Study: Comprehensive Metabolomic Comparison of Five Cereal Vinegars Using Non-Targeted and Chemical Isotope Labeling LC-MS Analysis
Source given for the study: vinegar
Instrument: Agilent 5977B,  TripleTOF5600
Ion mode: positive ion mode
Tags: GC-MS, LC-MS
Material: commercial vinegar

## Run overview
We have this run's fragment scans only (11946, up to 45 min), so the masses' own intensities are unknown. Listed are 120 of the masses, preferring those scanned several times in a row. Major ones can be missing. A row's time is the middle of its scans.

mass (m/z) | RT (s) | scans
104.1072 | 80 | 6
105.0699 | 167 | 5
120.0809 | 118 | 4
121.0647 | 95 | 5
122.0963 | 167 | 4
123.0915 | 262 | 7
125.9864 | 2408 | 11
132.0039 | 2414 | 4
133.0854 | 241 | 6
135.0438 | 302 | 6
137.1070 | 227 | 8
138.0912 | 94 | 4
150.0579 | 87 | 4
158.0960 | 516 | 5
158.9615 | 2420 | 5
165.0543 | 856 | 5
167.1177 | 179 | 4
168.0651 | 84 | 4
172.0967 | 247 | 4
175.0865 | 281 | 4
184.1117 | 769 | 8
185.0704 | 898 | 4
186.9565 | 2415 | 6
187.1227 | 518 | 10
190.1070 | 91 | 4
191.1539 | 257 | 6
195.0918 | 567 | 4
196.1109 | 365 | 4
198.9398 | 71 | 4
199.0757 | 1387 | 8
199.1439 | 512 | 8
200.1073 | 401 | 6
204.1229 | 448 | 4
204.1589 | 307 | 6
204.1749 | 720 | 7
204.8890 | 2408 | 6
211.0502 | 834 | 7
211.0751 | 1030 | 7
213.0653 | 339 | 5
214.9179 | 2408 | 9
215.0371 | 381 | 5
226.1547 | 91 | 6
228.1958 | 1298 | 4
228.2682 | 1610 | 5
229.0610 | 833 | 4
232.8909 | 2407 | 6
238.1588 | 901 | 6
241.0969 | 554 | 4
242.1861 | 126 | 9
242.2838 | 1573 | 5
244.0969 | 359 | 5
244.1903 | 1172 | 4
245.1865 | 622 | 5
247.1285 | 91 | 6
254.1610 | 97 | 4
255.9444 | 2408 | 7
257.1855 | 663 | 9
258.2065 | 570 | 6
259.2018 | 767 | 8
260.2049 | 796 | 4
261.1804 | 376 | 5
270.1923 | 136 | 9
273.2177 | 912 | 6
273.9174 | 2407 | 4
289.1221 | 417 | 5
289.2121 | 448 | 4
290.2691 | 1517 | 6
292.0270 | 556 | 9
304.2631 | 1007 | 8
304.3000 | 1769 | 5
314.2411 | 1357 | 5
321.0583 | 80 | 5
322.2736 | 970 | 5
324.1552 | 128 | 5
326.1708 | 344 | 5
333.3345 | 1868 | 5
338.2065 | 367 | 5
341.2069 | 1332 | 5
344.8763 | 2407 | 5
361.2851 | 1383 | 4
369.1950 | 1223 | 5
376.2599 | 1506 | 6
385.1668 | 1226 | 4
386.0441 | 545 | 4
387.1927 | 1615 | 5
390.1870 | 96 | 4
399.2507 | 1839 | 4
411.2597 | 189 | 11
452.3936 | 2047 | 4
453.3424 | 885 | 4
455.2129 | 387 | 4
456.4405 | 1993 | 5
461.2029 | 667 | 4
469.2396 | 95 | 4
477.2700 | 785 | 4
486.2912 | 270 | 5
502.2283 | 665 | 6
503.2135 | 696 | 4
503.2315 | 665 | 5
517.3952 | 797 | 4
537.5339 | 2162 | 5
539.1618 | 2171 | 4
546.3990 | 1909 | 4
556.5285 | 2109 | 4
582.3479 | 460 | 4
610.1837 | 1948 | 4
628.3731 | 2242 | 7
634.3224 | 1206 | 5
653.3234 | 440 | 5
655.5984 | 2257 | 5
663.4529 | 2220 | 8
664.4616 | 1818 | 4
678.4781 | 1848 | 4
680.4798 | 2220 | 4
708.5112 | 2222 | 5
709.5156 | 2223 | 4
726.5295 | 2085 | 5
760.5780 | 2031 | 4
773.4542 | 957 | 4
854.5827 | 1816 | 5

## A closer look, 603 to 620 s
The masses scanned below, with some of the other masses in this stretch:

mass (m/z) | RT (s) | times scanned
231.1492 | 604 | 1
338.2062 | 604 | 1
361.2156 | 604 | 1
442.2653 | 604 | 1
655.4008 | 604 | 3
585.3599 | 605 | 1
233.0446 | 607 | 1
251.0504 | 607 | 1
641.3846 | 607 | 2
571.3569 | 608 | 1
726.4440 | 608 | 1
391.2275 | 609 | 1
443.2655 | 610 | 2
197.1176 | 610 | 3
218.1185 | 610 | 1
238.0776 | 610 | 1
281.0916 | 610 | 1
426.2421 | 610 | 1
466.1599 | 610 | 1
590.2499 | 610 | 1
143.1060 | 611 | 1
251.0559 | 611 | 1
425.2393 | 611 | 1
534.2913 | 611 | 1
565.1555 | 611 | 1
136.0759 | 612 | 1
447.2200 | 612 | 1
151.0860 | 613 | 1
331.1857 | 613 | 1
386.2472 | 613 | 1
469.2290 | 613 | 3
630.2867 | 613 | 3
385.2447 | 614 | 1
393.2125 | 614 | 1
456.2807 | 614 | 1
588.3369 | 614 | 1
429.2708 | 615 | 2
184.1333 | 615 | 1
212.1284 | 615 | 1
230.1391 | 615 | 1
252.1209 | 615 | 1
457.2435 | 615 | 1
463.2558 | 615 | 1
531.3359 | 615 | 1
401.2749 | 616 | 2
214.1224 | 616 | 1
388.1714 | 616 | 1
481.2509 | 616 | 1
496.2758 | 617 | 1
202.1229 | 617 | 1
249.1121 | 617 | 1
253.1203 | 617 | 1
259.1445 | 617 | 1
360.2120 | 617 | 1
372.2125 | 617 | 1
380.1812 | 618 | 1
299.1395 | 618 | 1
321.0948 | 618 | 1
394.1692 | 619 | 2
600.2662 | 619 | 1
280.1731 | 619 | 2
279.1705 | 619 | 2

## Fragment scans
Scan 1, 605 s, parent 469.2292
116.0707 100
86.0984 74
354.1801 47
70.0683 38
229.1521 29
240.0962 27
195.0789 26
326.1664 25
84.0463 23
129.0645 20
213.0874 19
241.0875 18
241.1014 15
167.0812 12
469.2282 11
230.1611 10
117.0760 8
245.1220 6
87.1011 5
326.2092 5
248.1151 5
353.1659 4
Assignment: Ion C21H33N4O8+, likely [M+H]+ of C21H32N4O8; structure open.
Annotated peaks: 469.2282: precursor; 354.1801: C20H24N3O3+; 353.1659: C12H25N4O8+; 326.2092: C16H28N3O4+; 248.1151: C10H18NO6+; 241.1014: C19H13+; 241.0875: C15H13O3+; 213.0874: C9H13N2O4+; 195.0789: C12H9N3+•; 167.0812: C8H11N2O2+; 116.0707: C5H10NO2+
Possible structures for C21H34N4O9 [M+H-H2O]+ (probability): CCC(C)C(NC(=O)C(CCC(=O)O)NC(=O)C(N)CCC(=O)O)C(=O)N1CCCC1C(=O)O (in silico) (0.14); not listed (0.86)

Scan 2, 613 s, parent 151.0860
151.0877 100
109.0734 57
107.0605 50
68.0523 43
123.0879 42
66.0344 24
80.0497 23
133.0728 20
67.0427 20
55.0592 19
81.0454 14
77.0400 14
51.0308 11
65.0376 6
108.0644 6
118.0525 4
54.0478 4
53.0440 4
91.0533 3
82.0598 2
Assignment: Ion C8H11N2O+, likely [M+H]+ of C8H10N2O; structure open.

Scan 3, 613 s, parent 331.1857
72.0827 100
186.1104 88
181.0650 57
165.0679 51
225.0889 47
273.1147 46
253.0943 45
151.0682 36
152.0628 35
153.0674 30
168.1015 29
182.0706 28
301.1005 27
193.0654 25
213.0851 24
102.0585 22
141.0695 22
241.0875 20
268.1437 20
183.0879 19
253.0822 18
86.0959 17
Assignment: Small ions: 86.0959 C5H12N+.

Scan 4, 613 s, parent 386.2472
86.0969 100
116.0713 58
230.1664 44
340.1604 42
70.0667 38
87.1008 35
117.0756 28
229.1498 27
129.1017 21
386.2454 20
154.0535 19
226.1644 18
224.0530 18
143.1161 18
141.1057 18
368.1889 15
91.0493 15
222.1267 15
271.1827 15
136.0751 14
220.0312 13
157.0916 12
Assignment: Small ions: 116.0713 C5H10NO2+, 86.0969 C5H12N+.

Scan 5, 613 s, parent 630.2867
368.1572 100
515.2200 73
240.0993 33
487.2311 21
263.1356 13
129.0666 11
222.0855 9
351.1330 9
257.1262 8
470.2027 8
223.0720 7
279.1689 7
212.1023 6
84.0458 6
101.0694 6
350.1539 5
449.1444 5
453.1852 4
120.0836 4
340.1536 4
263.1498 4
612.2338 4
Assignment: Ion C29H40N7O9+, likely [M+H]+ of C29H39N7O9; structure open.
Annotated peaks: 449.1444: C18H21N6O8+; 368.1572: C15H22N5O6+; 263.1356: C9H19N4O5+; 257.1262: C10H17N4O4+; 129.0666: C5H9N2O2+
Possible structures for C29H39N7O9 [M+H]+ (probability): NC(=O)CCC(NC(=O)C1CCC(=O)N1)C(=O)NC(CCC(N)=O)C(=O)NC(Cc1ccccc1)C(=O)N1CCCC1C(=O)O (in silico) (0.21); not listed (0.79)

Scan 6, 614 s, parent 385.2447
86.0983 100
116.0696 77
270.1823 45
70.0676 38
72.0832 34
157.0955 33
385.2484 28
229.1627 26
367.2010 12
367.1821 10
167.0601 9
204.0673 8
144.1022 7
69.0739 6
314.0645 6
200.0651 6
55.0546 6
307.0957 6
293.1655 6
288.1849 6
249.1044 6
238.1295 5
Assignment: Best ion formula, uncertain: C18H33N4O5+.

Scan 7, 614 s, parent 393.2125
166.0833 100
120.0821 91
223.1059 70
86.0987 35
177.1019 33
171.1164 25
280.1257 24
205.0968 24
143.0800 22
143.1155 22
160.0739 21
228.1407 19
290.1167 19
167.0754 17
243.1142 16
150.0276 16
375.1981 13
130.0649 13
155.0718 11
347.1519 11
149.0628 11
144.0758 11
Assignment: Best ion formula, uncertain: C19H29N4O5+.
Annotated peaks: 243.1142: C14H15N2O2+; 223.1059: C6H15N4O5+; 205.0968: C11H13N2O2+; 177.1019: C10H13N2O+; 171.1164: C13H15+; 166.0833: C4H12N3O4+; 130.0649: C9H8N+; 120.0821: C8H10N+

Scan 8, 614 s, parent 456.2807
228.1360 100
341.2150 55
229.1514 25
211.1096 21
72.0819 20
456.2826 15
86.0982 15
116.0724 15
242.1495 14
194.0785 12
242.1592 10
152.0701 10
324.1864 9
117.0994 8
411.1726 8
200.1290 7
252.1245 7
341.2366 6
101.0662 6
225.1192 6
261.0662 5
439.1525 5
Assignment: Best ion formula, uncertain: C21H38N5O6+. The call may need more than this one scan.
Annotated peaks: 456.2826: precursor; 341.2366: C20H29N4O+; 324.1864: C11H26N5O6+; 252.1245: C13H18NO4+; 242.1495: C11H20N3O3+; 225.1192: C6H17N4O5+; 211.1096: C10H15N2O3+; 200.1290: C10H18NO3+; 194.0785: C5H12N3O5+; 152.0701: C8H10NO2+; 72.0819: C4H10N+

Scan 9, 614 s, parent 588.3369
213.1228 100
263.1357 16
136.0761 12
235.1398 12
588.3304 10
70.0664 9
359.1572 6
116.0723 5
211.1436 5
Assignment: Ion C30H46N5O7+, likely [M+H]+ of C30H45N5O7; structure open. Class: Polypeptides.
Annotated peaks: 359.1572: C14H23N4O7+; 263.1357: C9H19N4O5+; 235.1398: C8H19N4O4+; 211.1436: C11H19N2O2+; 136.0761: C8H10NO+; 70.0664: C4H8N+
Possible structures for C30H45N5O7 [M+H]+ (probability): CCC(C)C(NC(=O)C(NC(=O)C(N)Cc1ccc(O)cc1)C(C)C)C(=O)N1CCCC1C(=O)N1CCCC1C(=O)O (in silico) (0.14); CC(C)CC(NC(=O)C(NC(=O)C(N)Cc1ccc(O)cc1)C(C)C)C(=O)N1CCCC1C(=O)N1CCCC1C(=O)O (in silico) (0.07); not listed (0.79)

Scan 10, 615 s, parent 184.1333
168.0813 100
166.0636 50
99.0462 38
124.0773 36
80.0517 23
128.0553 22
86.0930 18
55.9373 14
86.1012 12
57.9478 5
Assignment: Best ion formula, uncertain: C10H18NO2+. Much of the strong signal is not assigned to this ion.

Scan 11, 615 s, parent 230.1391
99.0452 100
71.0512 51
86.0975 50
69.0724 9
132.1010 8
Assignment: Small ions: 99.0452 C5H7O2+, 86.0975 C5H12N+.

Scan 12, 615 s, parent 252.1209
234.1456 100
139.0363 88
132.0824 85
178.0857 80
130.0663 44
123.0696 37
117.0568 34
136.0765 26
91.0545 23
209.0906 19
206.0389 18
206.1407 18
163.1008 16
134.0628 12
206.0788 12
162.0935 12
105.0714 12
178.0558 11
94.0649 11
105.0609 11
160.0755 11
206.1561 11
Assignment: Neutral losses: C2H6O to 206.0788. Small ions: 94.0649 C6H8N+.

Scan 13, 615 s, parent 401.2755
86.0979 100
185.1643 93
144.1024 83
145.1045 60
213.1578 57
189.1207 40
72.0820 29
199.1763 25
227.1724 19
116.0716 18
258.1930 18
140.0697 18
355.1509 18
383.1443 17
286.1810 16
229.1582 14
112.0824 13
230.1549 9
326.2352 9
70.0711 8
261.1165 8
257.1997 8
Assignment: Best ion formula, uncertain: C19H37N4O5+.

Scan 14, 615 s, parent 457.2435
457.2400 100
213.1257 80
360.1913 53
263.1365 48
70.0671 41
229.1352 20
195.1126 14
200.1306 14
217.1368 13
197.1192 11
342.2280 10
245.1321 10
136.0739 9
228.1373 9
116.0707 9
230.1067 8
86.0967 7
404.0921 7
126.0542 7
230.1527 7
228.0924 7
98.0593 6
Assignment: Small ions: 116.0707 C5H10NO2+, 86.0967 C5H12N+. Candidate ion formulas, none certain: C24H33N4O5+, score 0.14.

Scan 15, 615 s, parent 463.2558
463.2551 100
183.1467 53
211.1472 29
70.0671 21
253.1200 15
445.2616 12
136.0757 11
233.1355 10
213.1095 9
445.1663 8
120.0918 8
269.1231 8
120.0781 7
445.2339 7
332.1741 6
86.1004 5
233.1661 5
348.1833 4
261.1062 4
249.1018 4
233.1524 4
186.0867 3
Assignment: Best ion formula, uncertain: C23H35N4O6+. This scan alone may not settle the call.

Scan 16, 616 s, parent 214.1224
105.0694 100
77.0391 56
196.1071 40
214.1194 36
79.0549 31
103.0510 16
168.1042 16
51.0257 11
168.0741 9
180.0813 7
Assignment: The ion is C14H16NO+.
Annotated peaks: 180.0813: C13H10N+; 105.0694: C8H9+; 79.0549: C6H7+; 77.0391: C6H5+

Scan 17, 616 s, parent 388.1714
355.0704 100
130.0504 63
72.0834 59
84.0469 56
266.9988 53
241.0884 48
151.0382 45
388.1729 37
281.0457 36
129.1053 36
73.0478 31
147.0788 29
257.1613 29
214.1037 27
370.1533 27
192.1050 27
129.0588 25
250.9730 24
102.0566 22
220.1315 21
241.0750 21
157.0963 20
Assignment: Small ions: 130.0504 C5H8NO3+.

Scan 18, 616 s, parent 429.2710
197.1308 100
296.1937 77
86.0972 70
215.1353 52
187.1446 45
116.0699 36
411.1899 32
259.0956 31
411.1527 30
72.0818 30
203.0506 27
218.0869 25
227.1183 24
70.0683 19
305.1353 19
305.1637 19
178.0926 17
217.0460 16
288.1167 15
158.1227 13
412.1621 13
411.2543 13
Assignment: Best ion formula, uncertain: C20H37N4O6+.

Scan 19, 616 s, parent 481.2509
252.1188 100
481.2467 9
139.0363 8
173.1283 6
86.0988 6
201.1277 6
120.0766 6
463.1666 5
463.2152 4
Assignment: Best ion formula, uncertain: C22H38N2NaO8+. This ion alone may not settle the call.

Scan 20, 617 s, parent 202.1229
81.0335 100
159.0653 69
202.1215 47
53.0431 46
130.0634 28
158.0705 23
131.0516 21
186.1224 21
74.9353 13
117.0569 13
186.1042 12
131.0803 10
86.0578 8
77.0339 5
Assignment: Best ion formula, uncertain: C13H16NO+. Much of the strong signal is not assigned to this ion.

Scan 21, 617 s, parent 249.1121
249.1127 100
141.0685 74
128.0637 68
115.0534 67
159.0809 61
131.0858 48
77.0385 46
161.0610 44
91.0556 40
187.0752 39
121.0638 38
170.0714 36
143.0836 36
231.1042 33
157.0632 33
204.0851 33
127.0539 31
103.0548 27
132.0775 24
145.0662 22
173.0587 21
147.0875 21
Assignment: Best ion formula, uncertain: C14H17O4+. The call may need more than this one scan.

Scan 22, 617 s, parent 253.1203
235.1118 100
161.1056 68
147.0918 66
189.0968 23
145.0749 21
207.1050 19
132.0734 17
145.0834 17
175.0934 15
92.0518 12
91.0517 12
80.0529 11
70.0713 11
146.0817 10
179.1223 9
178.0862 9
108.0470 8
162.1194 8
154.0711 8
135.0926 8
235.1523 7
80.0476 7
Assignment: Neutral losses: H2O to 235.1118. Candidate ion formulas, none certain: C9H21N2O4S+, score 0.51. Top candidate: [M+H]+ of C9H20N2O4S. If C9H21N2O4S+: fragments: 235.1118 C9H19N2O3S+, 179.1223 C7H19N2OS+, 147.0918 C9H11N2+, 146.0817 C6H12NO3+, 135.0926 C8H11N2+, 108.0470 C3H10NOS+.

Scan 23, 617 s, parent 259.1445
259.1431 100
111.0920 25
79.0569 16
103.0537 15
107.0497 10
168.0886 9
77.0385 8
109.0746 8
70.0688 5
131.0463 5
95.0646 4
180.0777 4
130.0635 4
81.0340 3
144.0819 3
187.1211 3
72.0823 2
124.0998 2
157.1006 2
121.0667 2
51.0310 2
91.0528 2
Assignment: Best ion formula, uncertain: C15H19N2O2+.
Annotated peaks: 259.1431: precursor; 168.0886: C8H12N2O2+•; 157.1006: C12H13+; 144.0819: C10H10N+; 111.0920: C6H11N2+; 107.0497: C7H7O+; 103.0537: C8H7+; 81.0340: C5H5O+; 77.0385: C6H5+

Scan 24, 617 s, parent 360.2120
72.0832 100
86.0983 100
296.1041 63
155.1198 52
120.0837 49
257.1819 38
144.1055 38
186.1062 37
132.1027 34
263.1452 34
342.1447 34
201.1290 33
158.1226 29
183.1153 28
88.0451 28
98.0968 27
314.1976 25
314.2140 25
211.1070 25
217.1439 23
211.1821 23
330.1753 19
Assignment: The ion is C16H30N3O6+. This scan alone may not settle the call. Much of the strong signal is not assigned to this ion.

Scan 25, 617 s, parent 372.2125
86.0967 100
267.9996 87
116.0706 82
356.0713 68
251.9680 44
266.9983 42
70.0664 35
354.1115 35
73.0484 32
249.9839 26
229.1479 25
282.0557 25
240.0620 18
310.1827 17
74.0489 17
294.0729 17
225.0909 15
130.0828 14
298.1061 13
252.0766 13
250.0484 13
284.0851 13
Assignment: Best ion formula, uncertain: C17H30N3O6+.

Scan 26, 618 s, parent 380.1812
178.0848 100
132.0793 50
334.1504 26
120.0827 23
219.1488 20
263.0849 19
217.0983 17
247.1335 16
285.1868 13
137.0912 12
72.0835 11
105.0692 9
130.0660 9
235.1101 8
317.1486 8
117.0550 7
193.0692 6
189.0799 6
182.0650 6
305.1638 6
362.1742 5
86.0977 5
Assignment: Small ions: 130.0660 C9H8N+, 117.0550 C5H9O3+, 86.0977 C5H12N+.

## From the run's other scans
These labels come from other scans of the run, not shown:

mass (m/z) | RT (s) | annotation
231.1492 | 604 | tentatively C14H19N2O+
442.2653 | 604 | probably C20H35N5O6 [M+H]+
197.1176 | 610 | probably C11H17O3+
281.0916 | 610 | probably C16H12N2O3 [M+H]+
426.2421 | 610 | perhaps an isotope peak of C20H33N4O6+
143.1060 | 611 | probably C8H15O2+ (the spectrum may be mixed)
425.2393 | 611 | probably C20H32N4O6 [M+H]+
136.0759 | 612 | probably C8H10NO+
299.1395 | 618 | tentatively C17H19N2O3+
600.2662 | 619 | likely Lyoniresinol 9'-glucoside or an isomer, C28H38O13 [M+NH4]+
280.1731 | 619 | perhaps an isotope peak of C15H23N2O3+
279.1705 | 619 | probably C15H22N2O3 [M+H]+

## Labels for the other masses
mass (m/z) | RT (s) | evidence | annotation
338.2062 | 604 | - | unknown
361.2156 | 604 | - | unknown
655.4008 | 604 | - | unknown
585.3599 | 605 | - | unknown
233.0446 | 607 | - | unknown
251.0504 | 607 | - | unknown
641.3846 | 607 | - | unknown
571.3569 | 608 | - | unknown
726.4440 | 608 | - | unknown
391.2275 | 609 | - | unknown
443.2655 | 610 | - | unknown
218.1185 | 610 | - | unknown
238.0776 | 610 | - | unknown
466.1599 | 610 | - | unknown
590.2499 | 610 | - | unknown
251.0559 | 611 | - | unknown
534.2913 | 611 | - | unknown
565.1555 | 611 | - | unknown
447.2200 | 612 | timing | probably [M+Na]+ of the molecule that gives 425.2393 (C20H32N4O6)
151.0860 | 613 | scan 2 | probably C8H10N2O [M+H]+
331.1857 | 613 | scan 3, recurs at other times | unknown (perhaps background, or a peak's tail)
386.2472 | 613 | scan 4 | unknown
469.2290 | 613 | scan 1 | probably C21H32N4O8 [M+H]+
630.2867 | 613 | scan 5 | probably C29H39N7O9 [M+H]+
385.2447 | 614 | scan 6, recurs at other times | tentatively C18H33N4O5+ (perhaps background, or a peak's tail)
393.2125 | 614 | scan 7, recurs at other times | tentatively C19H29N4O5+ (perhaps background, or a peak's tail)
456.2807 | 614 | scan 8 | tentatively C21H38N5O6+
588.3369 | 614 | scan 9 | probably C30H45N5O7 [M+H]+
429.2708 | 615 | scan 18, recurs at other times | tentatively C20H37N4O6+ (perhaps background, or a peak's tail)
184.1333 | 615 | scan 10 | tentatively C10H18NO2+ (the spectrum may be mixed)
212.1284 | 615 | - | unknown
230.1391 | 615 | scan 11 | unknown
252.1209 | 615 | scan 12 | unknown
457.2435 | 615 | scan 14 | unknown
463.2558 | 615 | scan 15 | tentatively C23H35N4O6+
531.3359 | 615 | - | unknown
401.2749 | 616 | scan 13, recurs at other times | tentatively C19H37N4O5+ (perhaps background, or a peak's tail)
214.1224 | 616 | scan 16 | C14H16NO+
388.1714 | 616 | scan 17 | unknown
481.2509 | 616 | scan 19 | tentatively C22H38N2NaO8+
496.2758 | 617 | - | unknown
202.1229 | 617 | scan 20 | tentatively C13H16NO+ (the spectrum may be mixed)
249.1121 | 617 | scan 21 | tentatively C14H17O4+
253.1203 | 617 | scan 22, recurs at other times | unknown (perhaps background, or a peak's tail)
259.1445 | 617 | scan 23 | tentatively C15H19N2O2+
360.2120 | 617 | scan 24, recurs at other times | probably C16H30N3O6+ (the spectrum may be mixed) (perhaps background, or a peak's tail)
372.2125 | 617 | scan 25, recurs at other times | tentatively C17H30N3O6+ (perhaps background, or a peak's tail)
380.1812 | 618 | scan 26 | unknown
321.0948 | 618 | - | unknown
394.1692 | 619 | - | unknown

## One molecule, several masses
- At 611 s, 2 masses probably come from one molecule, C20H32N4O6: 425.2393 [M+H]+ and 447.2200 [M+Na]+.